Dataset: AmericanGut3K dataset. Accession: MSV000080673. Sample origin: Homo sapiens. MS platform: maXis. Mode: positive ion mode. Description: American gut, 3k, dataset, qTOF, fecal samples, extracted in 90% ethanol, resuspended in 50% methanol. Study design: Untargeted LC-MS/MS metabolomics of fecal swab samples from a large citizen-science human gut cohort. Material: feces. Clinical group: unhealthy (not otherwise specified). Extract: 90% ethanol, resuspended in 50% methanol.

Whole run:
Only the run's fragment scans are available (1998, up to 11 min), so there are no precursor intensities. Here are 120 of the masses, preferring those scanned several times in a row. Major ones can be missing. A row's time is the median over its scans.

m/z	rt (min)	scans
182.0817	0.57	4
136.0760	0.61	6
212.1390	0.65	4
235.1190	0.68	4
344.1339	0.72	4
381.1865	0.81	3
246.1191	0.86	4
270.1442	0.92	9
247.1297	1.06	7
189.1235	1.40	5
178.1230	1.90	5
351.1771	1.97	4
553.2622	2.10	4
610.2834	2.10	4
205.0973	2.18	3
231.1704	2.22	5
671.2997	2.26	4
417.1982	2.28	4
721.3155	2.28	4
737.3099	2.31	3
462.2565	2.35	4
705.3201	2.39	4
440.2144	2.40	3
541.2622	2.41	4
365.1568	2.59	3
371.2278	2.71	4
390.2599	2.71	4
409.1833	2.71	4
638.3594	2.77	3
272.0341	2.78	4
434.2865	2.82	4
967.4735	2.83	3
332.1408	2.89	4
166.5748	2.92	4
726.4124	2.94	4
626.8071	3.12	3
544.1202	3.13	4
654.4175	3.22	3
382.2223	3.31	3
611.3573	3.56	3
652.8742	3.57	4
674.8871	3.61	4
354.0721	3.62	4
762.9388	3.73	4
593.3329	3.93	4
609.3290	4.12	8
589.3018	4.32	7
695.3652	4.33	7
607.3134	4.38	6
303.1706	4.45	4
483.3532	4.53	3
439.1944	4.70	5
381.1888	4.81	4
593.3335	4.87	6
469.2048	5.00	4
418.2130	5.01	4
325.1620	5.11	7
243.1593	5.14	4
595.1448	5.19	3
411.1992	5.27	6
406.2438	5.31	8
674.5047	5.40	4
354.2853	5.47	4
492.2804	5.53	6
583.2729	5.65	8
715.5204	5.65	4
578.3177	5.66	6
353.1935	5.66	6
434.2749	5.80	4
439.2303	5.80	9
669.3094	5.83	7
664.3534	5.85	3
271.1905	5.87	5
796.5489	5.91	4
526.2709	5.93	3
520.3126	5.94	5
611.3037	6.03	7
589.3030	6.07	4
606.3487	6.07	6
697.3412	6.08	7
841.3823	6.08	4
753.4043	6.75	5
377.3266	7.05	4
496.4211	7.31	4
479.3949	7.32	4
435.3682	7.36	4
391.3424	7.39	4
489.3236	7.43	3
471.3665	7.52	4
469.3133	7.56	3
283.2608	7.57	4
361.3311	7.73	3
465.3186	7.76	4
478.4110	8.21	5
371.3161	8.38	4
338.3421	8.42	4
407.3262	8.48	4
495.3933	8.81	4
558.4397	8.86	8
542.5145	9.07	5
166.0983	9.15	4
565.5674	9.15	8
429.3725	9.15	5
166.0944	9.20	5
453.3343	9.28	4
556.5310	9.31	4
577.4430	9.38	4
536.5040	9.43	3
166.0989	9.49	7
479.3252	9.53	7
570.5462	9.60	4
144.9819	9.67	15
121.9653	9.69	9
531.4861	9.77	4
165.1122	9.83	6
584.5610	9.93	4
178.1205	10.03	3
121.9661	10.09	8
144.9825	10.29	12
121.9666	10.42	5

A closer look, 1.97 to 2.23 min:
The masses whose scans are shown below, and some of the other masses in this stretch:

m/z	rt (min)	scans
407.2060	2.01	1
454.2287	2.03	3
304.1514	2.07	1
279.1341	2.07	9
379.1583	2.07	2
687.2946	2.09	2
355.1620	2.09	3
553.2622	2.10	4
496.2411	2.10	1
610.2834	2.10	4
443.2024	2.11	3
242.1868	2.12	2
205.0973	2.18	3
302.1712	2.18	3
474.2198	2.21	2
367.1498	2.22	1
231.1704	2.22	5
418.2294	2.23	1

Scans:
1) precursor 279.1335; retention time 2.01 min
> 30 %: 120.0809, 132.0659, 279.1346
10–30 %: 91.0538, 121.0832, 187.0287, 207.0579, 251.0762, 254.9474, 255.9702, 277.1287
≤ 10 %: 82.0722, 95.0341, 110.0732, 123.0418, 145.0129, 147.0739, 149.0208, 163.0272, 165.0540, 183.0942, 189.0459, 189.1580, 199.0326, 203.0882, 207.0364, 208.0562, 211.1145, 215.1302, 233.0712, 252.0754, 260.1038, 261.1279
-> [M+H]+ of C14H18N2O4; a weak lead is NC(Cc1ccccc1)C(=O)N1CC(O)CC1C(=O)O or something close to it. Confidence 0.67.
Peaks:
m/z 91.0538 C7H7+ (C7H12N2O4 lost)
m/z 95.0341 C2H7O4+ (C12H12N2 lost)
m/z 120.0809 C8H10N+ (C6H9NO4 lost)
m/z 132.0659 C5H10NO3+ (C9H9NO lost)
m/z 165.0540 C9H9O3+ (C5H10N2O lost)
m/z 279.1346 C14H19N2O4+ precursor

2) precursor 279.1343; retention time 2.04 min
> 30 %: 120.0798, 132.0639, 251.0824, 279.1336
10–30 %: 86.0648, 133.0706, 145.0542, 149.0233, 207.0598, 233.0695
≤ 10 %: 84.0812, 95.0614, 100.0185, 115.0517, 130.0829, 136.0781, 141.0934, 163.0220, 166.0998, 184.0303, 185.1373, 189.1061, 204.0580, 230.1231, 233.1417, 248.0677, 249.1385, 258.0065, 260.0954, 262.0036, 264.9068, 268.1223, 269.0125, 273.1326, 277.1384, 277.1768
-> [M+H]+ of C14H18N2O4; a weak lead is NC(Cc1ccccc1)C(=O)N1CC(O)CC1C(=O)O or something close to it.

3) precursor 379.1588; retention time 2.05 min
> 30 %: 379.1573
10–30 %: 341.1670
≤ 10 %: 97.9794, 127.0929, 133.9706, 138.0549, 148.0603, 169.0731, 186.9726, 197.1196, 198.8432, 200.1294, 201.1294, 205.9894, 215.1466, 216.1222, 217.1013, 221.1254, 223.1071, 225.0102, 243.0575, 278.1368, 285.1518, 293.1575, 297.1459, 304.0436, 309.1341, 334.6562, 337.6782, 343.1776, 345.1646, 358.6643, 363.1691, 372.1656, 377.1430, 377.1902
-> Ion formula C15H24N4NaO6+; adduct and structure open. Another ion of the same compound would help confirm this.

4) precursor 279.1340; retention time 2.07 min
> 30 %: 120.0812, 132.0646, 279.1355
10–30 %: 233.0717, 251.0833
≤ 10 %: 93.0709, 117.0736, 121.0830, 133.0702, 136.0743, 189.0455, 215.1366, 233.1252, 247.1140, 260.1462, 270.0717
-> [M+H]+ of C14H18N2O4; a weak lead is NC(Cc1ccccc1)C(=O)N1CC(O)CC1C(=O)O or something close to it. Confidence 0.68.
Peaks:
m/z 120.0812 C8H10N+ (C6H9NO4 lost)
m/z 132.0646 C5H10NO3+ (C9H9NO lost)
m/z 279.1355 C14H19N2O4+ precursor

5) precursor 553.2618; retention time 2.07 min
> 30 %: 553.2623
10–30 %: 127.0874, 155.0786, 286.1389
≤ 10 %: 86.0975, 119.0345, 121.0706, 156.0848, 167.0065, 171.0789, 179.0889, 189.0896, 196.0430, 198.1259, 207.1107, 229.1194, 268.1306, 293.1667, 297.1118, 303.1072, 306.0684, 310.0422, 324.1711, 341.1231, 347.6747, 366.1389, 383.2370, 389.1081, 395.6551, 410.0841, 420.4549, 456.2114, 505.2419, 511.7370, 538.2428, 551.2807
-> Best ion formula, uncertain: C24H37N6O9+. Confidence 0.59.
Structure candidates for C24H36N6O9 [M+H]+, most likely first:
0.20 NCC(=O)N1CCCC1C(=O)N1CC(O)CC1C(=O)NCC(=O)N1CCCC1C(=O)N1CC(O)CC1C(=O)O
0.80 none of these
Peaks:
m/z 127.0874 C6H11N2O+
m/z 171.0789 C10H9N3+•
m/z 189.0896 C10H11N3O+•
m/z 229.1194 C11H13N6+
m/z 268.1306 C14H20O5+•
m/z 286.1389 C12H20N3O5+
m/z 297.1118 C18H17O4+
m/z 303.1072 C13H19O8+
m/z 306.0684 C8H12N5O8+
m/z 310.0422 C10H8N5O7+
m/z 324.1711 C19H22N3O2+
m/z 341.1231 C16H21O8+
m/z 366.1389 C12H22N4O9+•
m/z 505.2419 C23H33N6O7+ (CH4O2 lost)
m/z 553.2623 C24H37N6O9+ precursor

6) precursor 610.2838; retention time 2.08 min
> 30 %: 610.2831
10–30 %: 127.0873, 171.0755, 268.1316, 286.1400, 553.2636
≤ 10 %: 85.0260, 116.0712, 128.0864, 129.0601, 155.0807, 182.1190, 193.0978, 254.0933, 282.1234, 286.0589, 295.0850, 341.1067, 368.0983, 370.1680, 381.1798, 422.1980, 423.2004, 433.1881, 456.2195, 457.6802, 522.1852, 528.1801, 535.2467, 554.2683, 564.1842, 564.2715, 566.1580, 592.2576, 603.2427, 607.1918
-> Best ion formula, uncertain: C26H40N7O10+. A better scan would help confirm this. Confidence 0.73.
Structure candidates for C26H39N7O10 [M+H]+, most likely first:
0.24 NCC(=O)N1CCCC1C(=O)N1CC(O)CC1C(=O)NCC(=O)N1CCCC1C(=O)N1CC(O)CC1C(=O)NCC(=O)O
0.09 CC(O)C(N)C(=O)NC(CO)C(=O)N1CCCC1C(=O)NCC(=O)NC(Cc1ccc(O)cc1)C(=O)NC(CO)C(N)=O
0.67 none of these
Peaks:
m/z 116.0712 C5H10NO2+
m/z 127.0873 C6H11N2O+
m/z 155.0807 C7H11N2O2+
m/z 171.0755 C7H11N2O3+
m/z 193.0978 C10H13N2O2+
m/z 282.1234 C16H16N3O2+
m/z 368.0983 C16H18NO9+
m/z 370.1680 C10H24N7O8+
m/z 381.1798 C22H25N2O4+
m/z 422.1980 C14H28N7O8+ (C12H12O2 lost)
m/z 433.1881 C24H25N4O4+
m/z 456.2195 C18H30N7O7+ (C8H10O3 lost)
m/z 522.1852 C22H28N5O10+ (C4H12N2 lost)
m/z 610.2831 C26H40N7O10+ precursor

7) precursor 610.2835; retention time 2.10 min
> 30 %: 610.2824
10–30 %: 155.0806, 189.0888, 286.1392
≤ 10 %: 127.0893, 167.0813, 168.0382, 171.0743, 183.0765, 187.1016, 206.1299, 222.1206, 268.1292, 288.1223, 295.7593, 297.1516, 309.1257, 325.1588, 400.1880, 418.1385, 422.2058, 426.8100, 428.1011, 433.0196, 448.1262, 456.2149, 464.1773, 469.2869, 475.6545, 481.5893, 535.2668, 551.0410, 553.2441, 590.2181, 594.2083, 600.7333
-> Best ion formula, uncertain: C26H40N7O10+. A better scan would help confirm this. Confidence 0.73.
Structure candidates for C26H39N7O10 [M+H]+, most likely first:
0.24 NCC(=O)N1CCCC1C(=O)N1CC(O)CC1C(=O)NCC(=O)N1CCCC1C(=O)N1CC(O)CC1C(=O)NCC(=O)O
0.09 CC(O)C(N)C(=O)NC(CO)C(=O)N1CCCC1C(=O)NCC(=O)NC(Cc1ccc(O)cc1)C(=O)NC(CO)C(N)=O
0.67 none of these
Peaks:
m/z 167.0813 C8H11N2O2+
m/z 171.0743 C5H9N5O2+•
m/z 183.0765 C8H11N2O3+
m/z 189.0888 C8H9N6+
m/z 206.1299 C13H18O2+•
m/z 268.1292 C12H18N3O4+
m/z 286.1392 C12H20N3O5+
m/z 288.1223 C16H18NO4+
m/z 297.1516 C8H21N6O6+
m/z 309.1257 C21H15N3+•
m/z 418.1385 C23H20N3O5+
m/z 422.2058 C24H28N3O4+
m/z 456.2149 C24H30N3O6+ (C2H10N4O4 lost)
m/z 464.1773 C20H26N5O8+ (C6H14N2O2 lost)
m/z 610.2824 C26H40N7O10+ precursor

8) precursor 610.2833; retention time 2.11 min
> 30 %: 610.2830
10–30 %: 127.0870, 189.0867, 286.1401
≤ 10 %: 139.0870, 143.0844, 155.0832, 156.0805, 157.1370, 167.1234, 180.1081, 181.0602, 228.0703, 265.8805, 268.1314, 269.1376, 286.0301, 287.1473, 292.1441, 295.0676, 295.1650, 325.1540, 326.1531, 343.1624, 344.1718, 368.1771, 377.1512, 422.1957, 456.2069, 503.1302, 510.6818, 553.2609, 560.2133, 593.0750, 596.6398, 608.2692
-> Likely formula C26H39N7O10 ([M+H]+, ion C26H40N7O10+). Confidence 0.75.
Structure candidates for C26H39N7O10 [M+H]+, most likely first:
0.38 NCC(=O)N1CCCC1C(=O)N1CC(O)CC1C(=O)NCC(=O)N1CCCC1C(=O)N1CC(O)CC1C(=O)NCC(=O)O
0.14 CC(O)C(N)C(=O)NC(CO)C(=O)N1CCCC1C(=O)NCC(=O)NC(Cc1ccc(O)cc1)C(=O)NC(CO)C(N)=O
0.48 none of these
Peaks:
m/z 127.0870 C6H11N2O+
m/z 139.0870 C7H11N2O+
m/z 156.0805 C11H10N+
m/z 181.0602 C8H9N2O3+
m/z 189.0867 C7H13N2O4+
m/z 268.1314 C13H14N7+
m/z 286.0301 C9H8N3O8+
m/z 292.1441 C18H18N3O+
m/z 295.0676 C11H11N4O6+
m/z 295.1650 C15H23N2O4+
m/z 325.1540 C19H21N2O3+
m/z 456.2069 C19H30N5O8+ (C7H10N2O2 lost)
m/z 553.2609 C24H37N6O9+ (C2H3NO lost)
m/z 610.2830 C26H40N7O10+ precursor

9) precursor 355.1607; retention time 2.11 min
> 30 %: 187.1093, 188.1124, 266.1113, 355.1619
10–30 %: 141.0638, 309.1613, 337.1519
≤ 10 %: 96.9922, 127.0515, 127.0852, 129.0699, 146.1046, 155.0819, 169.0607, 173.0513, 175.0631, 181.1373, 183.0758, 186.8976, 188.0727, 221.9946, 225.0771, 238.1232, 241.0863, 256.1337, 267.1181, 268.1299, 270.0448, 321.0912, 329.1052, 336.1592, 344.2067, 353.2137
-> Low-mass fragments fit 169.0607 C7H9N2O3+, 155.0819 C7H11N2O2+, 129.0699 C10H9+. No confident formula. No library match.

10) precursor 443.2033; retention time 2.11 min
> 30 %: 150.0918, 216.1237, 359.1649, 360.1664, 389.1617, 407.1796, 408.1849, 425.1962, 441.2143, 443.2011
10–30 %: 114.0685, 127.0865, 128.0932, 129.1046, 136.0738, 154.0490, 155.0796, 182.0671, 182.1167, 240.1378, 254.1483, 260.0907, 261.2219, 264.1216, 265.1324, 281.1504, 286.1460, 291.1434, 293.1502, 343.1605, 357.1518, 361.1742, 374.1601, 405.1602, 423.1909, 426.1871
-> Best ion formula, uncertain: C20H31N2O9+. A better scan would help confirm this.

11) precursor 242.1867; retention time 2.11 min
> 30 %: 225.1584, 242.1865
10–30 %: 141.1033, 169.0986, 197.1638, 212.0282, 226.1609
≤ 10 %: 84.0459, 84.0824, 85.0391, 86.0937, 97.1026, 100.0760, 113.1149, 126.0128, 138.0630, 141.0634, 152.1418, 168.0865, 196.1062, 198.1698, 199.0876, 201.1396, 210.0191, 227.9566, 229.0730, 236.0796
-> Ion formula C12H24N3O2+; adduct and structure open. A better scan would help confirm this.

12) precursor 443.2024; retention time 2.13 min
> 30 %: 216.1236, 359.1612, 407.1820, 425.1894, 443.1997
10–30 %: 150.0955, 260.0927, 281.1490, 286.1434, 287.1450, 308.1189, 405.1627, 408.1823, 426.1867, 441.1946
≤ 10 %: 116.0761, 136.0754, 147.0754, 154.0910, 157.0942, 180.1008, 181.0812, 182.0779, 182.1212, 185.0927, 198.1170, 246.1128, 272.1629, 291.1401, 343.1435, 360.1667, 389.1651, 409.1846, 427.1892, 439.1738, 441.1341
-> Neutral losses: 2 H2O to 407.1820, C6H10O5 to 281.1490. No confident formula. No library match.

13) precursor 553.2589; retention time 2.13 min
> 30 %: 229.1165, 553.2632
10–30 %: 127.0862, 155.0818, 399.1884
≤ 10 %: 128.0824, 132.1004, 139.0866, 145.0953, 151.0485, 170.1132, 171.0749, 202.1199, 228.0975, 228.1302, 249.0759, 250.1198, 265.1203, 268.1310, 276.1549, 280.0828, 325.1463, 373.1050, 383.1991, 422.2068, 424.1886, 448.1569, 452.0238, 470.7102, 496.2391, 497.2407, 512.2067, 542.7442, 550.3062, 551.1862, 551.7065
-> Low-mass fragments fit 155.0818 C7H11N2O2+, 139.0866 C7H11N2O+. No confident formula. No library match.

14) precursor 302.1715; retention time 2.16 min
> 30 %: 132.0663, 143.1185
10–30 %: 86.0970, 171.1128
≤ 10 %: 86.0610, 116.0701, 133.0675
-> Likely formula C13H23N3O5 ([M+H]+, ion C13H24N3O5+). A better scan would help confirm this. Confidence 0.74.
Structure candidates for C13H23N3O5 [M+H]+, most likely first:
0.16 CC(C)CC(NC(=O)CN)C(=O)N1CC(O)CC1C(=O)O
0.03 CCC(C)C(NC(=O)CN)C(=O)N1CC(O)CC1C(=O)O (in silico)
0.81 none of these
Peaks:
m/z 86.0610 C4H8NO+
m/z 86.0970 C5H12N+
m/z 116.0701 C5H10NO2+ (C8H14N2O3 lost)
m/z 132.0663 C5H10NO3+ (C8H14N2O2 lost)
m/z 143.1185 C7H15N2O+ (C6H9NO4 lost)
m/z 171.1128 C8H15N2O2+ (C5H9NO3 lost)

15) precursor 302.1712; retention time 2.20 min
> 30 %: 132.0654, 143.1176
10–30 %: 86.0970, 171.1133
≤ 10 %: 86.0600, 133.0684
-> Likely formula C13H23N3O5 ([M+H]+, ion C13H24N3O5+). Confidence 0.99. Likely class: Carboxylic acids and derivatives.
Structure candidates for C13H23N3O5 [M+H]+, most likely first:
0.27 CC(C)CC(NC(=O)CN)C(=O)N1CC(O)CC1C(=O)O
0.06 CCC(C)C(NC(=O)CN)C(=O)N1CC(O)CC1C(=O)O (in silico)
0.67 none of these
Peaks:
m/z 86.0600 C4H8NO+
m/z 86.0970 C5H12N+
m/z 132.0654 C5H10NO3+ (C8H14N2O2 lost)
m/z 143.1176 C7H15N2O+ (C6H9NO4 lost)
m/z 171.1133 C8H15N2O2+ (C5H9NO3 lost)

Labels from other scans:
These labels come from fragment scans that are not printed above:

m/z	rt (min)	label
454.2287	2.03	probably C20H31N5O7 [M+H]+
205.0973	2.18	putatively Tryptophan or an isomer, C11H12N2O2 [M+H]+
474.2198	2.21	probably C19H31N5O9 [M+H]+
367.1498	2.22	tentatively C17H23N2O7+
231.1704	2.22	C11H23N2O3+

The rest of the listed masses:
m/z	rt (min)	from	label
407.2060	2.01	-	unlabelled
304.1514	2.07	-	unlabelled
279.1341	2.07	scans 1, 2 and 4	tentatively NC(Cc1ccccc1)C(=O)N1CC(O)CC1C(=O)O or an isomer, C14H18N2O4 [M+H]+
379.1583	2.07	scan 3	probably C15H24N4NaO6+
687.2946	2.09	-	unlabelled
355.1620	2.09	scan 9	unlabelled
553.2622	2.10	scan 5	tentatively C24H37N6O9+
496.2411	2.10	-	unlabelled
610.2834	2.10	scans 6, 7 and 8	probably C26H39N7O10 [M+H]+
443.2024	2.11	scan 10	tentatively C20H31N2O9+
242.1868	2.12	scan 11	probably C12H24N3O2+
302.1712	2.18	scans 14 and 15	probably C13H23N3O5 [M+H]+
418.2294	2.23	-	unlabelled